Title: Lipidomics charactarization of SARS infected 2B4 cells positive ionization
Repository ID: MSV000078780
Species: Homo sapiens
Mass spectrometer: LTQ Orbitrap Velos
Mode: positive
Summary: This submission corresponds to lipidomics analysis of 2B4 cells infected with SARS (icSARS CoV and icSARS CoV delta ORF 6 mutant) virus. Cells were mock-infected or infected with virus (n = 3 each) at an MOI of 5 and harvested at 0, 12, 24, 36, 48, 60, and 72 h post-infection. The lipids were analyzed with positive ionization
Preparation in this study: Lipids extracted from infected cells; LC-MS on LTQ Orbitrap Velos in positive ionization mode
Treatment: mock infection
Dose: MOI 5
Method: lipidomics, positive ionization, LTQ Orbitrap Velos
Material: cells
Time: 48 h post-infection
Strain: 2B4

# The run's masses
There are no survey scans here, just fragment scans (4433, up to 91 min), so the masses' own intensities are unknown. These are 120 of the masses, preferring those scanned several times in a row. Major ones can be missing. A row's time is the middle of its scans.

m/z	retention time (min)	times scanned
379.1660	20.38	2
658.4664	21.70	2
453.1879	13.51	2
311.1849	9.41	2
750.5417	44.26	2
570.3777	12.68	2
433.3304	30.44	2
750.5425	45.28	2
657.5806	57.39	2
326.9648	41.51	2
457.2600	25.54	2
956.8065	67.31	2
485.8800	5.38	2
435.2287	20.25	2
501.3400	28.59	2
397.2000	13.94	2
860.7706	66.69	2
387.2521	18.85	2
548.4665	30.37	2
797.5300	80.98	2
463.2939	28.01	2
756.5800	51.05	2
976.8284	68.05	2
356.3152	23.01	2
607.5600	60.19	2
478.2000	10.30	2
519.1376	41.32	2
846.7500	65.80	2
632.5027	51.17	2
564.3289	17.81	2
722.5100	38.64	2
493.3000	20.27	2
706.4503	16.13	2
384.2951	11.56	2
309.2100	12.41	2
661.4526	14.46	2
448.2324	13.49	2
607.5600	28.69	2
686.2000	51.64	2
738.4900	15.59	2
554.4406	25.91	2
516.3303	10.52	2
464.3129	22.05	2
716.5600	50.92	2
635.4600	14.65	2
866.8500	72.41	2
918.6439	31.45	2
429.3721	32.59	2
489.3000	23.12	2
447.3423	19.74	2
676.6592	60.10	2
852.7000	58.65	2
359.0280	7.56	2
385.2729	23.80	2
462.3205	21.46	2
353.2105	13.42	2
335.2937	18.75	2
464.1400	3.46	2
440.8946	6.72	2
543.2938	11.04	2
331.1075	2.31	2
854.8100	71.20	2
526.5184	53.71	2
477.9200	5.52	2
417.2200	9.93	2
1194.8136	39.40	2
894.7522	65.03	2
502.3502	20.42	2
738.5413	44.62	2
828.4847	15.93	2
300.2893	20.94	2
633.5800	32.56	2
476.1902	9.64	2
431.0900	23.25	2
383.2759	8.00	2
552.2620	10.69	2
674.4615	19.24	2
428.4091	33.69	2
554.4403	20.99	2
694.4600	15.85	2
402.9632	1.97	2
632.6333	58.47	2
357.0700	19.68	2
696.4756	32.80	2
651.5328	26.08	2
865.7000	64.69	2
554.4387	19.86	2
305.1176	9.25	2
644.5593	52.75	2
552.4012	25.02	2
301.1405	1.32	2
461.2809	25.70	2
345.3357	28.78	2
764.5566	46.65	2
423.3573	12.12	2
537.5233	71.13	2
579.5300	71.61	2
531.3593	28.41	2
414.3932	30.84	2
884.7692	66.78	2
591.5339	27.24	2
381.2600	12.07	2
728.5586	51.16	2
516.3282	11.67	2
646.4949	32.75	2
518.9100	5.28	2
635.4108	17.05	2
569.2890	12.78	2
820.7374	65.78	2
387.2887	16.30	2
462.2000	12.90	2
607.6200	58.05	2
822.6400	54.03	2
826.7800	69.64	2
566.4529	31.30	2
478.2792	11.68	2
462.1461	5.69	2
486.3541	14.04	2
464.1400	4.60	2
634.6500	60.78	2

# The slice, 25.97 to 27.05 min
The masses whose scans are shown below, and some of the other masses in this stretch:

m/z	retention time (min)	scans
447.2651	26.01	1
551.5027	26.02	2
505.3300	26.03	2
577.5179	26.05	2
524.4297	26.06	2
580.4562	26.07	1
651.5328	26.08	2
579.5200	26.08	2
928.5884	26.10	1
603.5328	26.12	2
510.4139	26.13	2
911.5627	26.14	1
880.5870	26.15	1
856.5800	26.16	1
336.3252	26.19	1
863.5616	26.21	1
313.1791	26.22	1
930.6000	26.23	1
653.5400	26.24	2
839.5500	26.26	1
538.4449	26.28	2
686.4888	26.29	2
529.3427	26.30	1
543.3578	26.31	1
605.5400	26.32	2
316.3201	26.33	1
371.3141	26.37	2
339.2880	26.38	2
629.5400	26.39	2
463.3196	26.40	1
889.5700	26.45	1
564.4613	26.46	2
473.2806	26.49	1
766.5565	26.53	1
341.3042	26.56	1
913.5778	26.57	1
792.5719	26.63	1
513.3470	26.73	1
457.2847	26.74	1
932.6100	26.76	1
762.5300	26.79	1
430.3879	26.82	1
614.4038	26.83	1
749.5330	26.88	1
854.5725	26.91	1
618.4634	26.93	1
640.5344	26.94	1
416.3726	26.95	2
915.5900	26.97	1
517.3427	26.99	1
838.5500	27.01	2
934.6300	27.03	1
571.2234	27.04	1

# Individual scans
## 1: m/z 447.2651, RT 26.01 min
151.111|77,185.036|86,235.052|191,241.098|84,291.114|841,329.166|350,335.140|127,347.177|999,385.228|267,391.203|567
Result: Tentative composition C26H40O4P+.
Peak formulas, by exact mass:
151.111 C10H15O+
185.036 C8H10O3P+
235.052 C12H12O3P+
241.098 C12H18O3P+
291.114 C16H20O3P+
335.140 C18H24O4P+
347.177 C20H28O3P+
391.203 C22H32O4P+ (loss of C4H8)

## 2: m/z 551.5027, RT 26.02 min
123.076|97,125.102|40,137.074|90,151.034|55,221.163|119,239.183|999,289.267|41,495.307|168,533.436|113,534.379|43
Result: Composition C35H67O4+; not identified further. A better scan would help confirm this.

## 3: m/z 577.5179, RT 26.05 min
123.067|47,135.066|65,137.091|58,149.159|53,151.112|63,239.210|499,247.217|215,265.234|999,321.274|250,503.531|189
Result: Composition C37H69O4+; not identified further. A better scan would help confirm this. Much of the strong signal is not assigned to this ion.

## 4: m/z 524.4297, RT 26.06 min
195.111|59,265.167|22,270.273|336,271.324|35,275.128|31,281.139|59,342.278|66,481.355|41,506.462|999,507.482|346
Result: Composition C31H58NO5+; not identified further. A better scan would help confirm this. Much of the strong signal is not assigned to this ion.

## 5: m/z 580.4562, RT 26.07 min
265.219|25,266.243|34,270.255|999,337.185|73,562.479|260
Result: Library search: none. Tentative formulas, best first: C34H62NO6+, score 0.10.

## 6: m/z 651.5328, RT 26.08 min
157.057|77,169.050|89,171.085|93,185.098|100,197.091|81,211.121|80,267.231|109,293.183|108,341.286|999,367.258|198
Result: Composition C43H71O4+; not identified further. A better scan would help confirm this.

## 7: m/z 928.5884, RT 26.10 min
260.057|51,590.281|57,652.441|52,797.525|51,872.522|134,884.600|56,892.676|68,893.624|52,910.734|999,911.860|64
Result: Tentative composition C49H87NO13P+. Much of the strong signal is not assigned to this ion.

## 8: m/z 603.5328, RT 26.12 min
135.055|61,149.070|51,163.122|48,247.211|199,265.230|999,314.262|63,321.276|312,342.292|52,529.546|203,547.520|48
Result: Tentative composition C39H71O4+. A better scan would help confirm this. Much of the strong signal is not assigned to this ion.

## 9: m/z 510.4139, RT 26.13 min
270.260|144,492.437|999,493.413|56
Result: Composition C30H56NO5+; not identified further. A better scan would help confirm this. Much of the strong signal is not assigned to this ion.

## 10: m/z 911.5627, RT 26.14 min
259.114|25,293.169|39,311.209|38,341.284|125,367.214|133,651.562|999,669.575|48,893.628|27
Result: Likely the lipid PI 40:6 (C49H83O13P, [M+H]+). A better scan would help confirm this.
Peak formulas, by exact mass:
341.284 C24H37O+

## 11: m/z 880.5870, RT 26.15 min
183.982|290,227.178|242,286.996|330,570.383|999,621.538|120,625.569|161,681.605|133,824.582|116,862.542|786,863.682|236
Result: Tentative composition C45H87NO13P+. A better scan would help confirm this.

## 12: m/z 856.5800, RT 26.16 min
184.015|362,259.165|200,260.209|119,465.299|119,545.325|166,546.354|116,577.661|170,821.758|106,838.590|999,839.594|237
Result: Tentative composition C50H83NO8P+. A better scan would help confirm this. Much of the strong signal is not assigned to this ion.

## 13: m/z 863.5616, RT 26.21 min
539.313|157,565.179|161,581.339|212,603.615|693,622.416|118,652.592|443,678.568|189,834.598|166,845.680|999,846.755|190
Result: Tentative composition C45H84O13P+. A better scan would help confirm this. Much of the strong signal is not assigned to this ion.

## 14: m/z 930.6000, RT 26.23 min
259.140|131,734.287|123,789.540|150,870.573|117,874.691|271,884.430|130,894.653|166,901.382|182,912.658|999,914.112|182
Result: Tentative composition C49H89NO13P+. This ion alone may not settle the call. Much of the strong signal is not assigned to this ion.

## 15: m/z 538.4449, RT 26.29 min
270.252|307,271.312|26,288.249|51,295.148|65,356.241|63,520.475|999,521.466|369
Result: Tentative composition C32H60NO5+. A better scan would help confirm this. Much of the strong signal is not assigned to this ion.

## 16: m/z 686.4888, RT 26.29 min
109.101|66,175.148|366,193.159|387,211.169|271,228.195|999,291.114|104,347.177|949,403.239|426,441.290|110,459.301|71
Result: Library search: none. Tentative formulas, best first: C41H69NO5P+, score 0.22. Fragments with one fitting formula: 109.101 C8H13+.

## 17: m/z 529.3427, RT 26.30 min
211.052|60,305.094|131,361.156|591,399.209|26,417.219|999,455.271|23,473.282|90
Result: Tentative composition C32H50O4P+.
Peak formulas, by exact mass:
211.052 C10H12O3P+
305.094 C16H18O4P+
361.156 C20H26O4P+
417.219 C24H34O4P+
473.282 C28H42O4P+ (loss of C4H8)

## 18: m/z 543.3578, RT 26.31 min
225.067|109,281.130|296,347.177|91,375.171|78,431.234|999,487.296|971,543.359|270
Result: Likely formula C33H51O4P ([M+H]+, ion C33H52O4P+).
Peak formulas, by exact mass:
225.067 C11H14O3P+
281.130 C15H22O3P+
347.177 C20H28O3P+
375.171 C21H28O4P+
431.234 C25H36O4P+
487.296 C29H44O4P+ (loss of C4H8)
543.359 precursor

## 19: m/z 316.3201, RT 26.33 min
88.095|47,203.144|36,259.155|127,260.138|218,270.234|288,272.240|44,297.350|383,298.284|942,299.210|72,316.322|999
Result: Tentative composition C19H42NO2+.

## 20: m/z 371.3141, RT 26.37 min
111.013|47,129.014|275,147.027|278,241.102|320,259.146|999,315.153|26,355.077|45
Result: Composition C22H43O4+; not identified further. A better scan would help confirm this. Much of the strong signal is not assigned to this ion.

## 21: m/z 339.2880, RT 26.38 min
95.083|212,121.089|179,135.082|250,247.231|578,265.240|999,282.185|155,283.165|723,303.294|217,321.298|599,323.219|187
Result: Composition C21H39O3+; not identified further. A better scan would help confirm this. Much of the strong signal is not assigned to this ion.

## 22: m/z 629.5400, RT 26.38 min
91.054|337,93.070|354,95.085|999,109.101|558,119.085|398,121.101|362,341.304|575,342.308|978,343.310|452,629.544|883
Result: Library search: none. Formula: undetermined. Fragments with one fitting formula: 121.101 C9H13+, 119.085 C9H11+, 109.101 C8H13+, 95.085 C7H11+, 93.070 C7H9+, 91.054 C7H7+. Possible markers: 91.054 (benzyl or tropylium).

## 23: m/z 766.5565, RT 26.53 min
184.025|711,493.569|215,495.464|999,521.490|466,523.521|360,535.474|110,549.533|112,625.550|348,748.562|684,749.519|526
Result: Tentative composition C40H81NO10P+. A better scan would help confirm this.

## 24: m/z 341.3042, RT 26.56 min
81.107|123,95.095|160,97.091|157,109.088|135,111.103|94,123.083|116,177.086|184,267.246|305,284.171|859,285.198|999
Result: Tentative composition C21H41O3+. A better scan would help confirm this. Much of the strong signal is not assigned to this ion.

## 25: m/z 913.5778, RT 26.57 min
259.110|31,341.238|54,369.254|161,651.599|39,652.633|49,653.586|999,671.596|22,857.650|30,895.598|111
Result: Likely formula C49H85O13P ([M+H]+, ion C49H86O13P+). A better scan would help confirm this.
Peak formulas, by exact mass:
369.254 C21H38O3P+
653.586 C44H77O3+

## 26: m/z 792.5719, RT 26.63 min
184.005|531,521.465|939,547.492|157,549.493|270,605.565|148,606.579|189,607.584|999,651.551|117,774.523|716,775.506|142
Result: Tentative composition C42H83NO10P+. A better scan would help confirm this.

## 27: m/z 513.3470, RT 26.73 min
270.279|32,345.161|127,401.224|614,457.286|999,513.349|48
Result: Tentative composition C32H50O3P+.
Peak formulas, by exact mass:
345.161 C20H26O3P+
401.224 C24H34O3P+
457.286 C28H42O3P+ (loss of C4H8)
513.349 precursor
Possible structures for C32H49O3P [M+H]+ (probability):
12% CC(C)COp1oc2c(C(C)(C)C)cc(C(C)(C)C)cc2c2cc(C(C)(C)C)cc(C(C)(C)C)c2o1
8% CCCCOp1oc2c(C(C)(C)C)cc(C(C)(C)C)cc2c2cc(C(C)(C)C)cc(C(C)(C)C)c2o1 (in silico)
4% CC(C)COp1oc2c(CC(C)C)cc(CC(C)C)cc2c2cc(CC(C)C)cc(CC(C)C)c2o1
76% none of these

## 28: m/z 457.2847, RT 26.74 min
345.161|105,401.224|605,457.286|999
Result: Likely formula C28H41O3P ([M+H]+, ion C28H42O3P+).
Peak formulas, by exact mass:
345.161 C20H26O3P+
401.224 C24H34O3P+ (loss of C4H8)
457.286 precursor
Possible structures for C28H41O3P [M+H]+ (probability):
27% CC(C)(C)c1cc(C(C)(C)C)c2op(O)oc3c(C(C)(C)C)cc(C(C)(C)C)cc3c2c1
73% none of these

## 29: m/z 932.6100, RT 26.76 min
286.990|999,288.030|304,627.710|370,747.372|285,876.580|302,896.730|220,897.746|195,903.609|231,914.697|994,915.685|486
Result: Tentative composition C49H89NO13P+. What was isolated is the M+2 isotope of that ion.

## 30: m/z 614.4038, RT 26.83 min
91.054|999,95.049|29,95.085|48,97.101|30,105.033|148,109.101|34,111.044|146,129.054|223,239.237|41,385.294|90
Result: Likely formula C36H52O7 ([M+NH4]+, ion C36H56NO7+).
Peak formulas, by exact mass:
91.054 C7H7+
95.085 C7H11+
105.033 C7H5O+
111.044 C6H7O2+
129.054 C6H9O3+
239.237 C16H31O+
385.294 C22H41O5+

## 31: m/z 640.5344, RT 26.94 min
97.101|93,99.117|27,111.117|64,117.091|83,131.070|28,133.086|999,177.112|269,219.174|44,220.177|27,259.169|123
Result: [M+NH4]+ of C34H70O9; a weak lead is CCCCCCCCCCCCCCCCCCOCCOCCOCCOCCOCCOCCOCCOCCO or something close to it. Class: Organooxygen compounds.
Peak formulas, by exact mass:
97.101 C7H13+
111.117 C8H15+
117.091 C6H13O2+
219.174 C15H23O+
259.169 C17H23O2+

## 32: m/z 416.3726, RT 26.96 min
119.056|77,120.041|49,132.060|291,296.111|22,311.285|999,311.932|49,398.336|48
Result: Composition C24H50NO4+; not identified further. A better scan would help confirm this. Much of the strong signal is not assigned to this ion.

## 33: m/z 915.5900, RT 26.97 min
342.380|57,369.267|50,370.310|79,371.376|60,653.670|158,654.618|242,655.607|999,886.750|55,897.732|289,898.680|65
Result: Tentative composition C49H88O13P+. A better scan would help confirm this.

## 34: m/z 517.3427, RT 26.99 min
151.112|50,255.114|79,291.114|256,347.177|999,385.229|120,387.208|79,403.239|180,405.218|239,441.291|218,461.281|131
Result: Tentative composition C31H50O4P+.
Peak formulas, by exact mass:
151.112 C10H15O+
255.114 C13H20O3P+
291.114 C16H20O3P+
347.177 C20H28O3P+
387.208 C23H32O3P+
403.239 C24H36O3P+
405.218 C23H34O4P+
461.281 C27H42O4P+ (loss of C4H8)

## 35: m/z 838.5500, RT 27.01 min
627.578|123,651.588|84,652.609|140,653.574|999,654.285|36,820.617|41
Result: Tentatively the lipid PS 40:6 (C46H78NO10P, [M+H]+). What was isolated is the M+2 isotope of that ion.

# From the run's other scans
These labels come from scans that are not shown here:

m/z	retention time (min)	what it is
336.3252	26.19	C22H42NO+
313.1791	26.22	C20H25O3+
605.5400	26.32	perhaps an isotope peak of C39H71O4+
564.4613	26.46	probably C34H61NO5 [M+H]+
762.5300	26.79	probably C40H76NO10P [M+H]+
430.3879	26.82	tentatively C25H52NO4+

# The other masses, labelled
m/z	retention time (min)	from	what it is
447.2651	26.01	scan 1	tentatively C26H40O4P+
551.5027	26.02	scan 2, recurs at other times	probably C35H67O4+ (perhaps background, or a peak's tail)
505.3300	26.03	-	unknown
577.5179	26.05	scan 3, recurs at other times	probably C37H69O4+ (the spectrum may be mixed) (perhaps background, or a peak's tail)
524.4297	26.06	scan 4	probably C31H58NO5+ (the spectrum may be mixed)
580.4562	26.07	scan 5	unknown
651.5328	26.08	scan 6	probably C43H71O4+
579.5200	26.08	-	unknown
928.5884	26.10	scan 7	tentatively C49H87NO13P+ (the spectrum may be mixed)
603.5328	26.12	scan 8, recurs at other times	tentatively C39H71O4+ (the spectrum may be mixed) (perhaps background, or a peak's tail)
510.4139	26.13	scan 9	probably C30H56NO5+ (the spectrum may be mixed)
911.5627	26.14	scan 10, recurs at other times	likely PI 40:6, C49H83O13P [M+H]+ (perhaps background, or a peak's tail)
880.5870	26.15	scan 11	tentatively C45H87NO13P+
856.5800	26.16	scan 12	tentatively C50H83NO8P+ (the spectrum may be mixed)
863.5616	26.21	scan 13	tentatively C45H84O13P+ (the spectrum may be mixed)
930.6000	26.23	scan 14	tentatively C49H89NO13P+ (the spectrum may be mixed)
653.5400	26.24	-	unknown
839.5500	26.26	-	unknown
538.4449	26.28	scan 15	tentatively C32H60NO5+ (the spectrum may be mixed)
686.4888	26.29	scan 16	unknown
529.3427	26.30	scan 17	tentatively C32H50O4P+
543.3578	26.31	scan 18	probably C33H51O4P [M+H]+
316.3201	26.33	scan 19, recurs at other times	tentatively C19H42NO2+ (perhaps background, or a peak's tail)
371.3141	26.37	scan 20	probably C22H43O4+ (the spectrum may be mixed)
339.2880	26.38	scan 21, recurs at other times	probably C21H39O3+ (the spectrum may be mixed) (perhaps background, or a peak's tail)
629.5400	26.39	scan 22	unknown
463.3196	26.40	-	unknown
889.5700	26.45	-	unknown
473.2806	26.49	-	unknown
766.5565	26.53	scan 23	tentatively C40H81NO10P+
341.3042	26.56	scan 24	tentatively C21H41O3+ (the spectrum may be mixed)
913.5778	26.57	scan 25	probably C49H85O13P [M+H]+
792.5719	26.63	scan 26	tentatively C42H83NO10P+
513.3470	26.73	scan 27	tentatively C32H50O3P+
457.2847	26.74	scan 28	probably C28H41O3P [M+H]+
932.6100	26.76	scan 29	perhaps an isotope peak of C49H89NO13P+
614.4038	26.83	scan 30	probably C36H52O7 [M+NH4]+
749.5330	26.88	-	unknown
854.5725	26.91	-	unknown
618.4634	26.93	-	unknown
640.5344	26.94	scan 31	tentatively CCCCCCCCCCCCCCCCCCOCCOCCOCCOCCOCCOCCOCCOCCO or an isomer, C34H70O9 [M+NH4]+, usually a lab contaminant
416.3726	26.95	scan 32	probably C24H50NO4+ (the spectrum may be mixed)
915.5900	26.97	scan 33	tentatively C49H88O13P+
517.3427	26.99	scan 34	tentatively C31H50O4P+
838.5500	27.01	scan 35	perhaps an isotope peak of C46H79NO10P+
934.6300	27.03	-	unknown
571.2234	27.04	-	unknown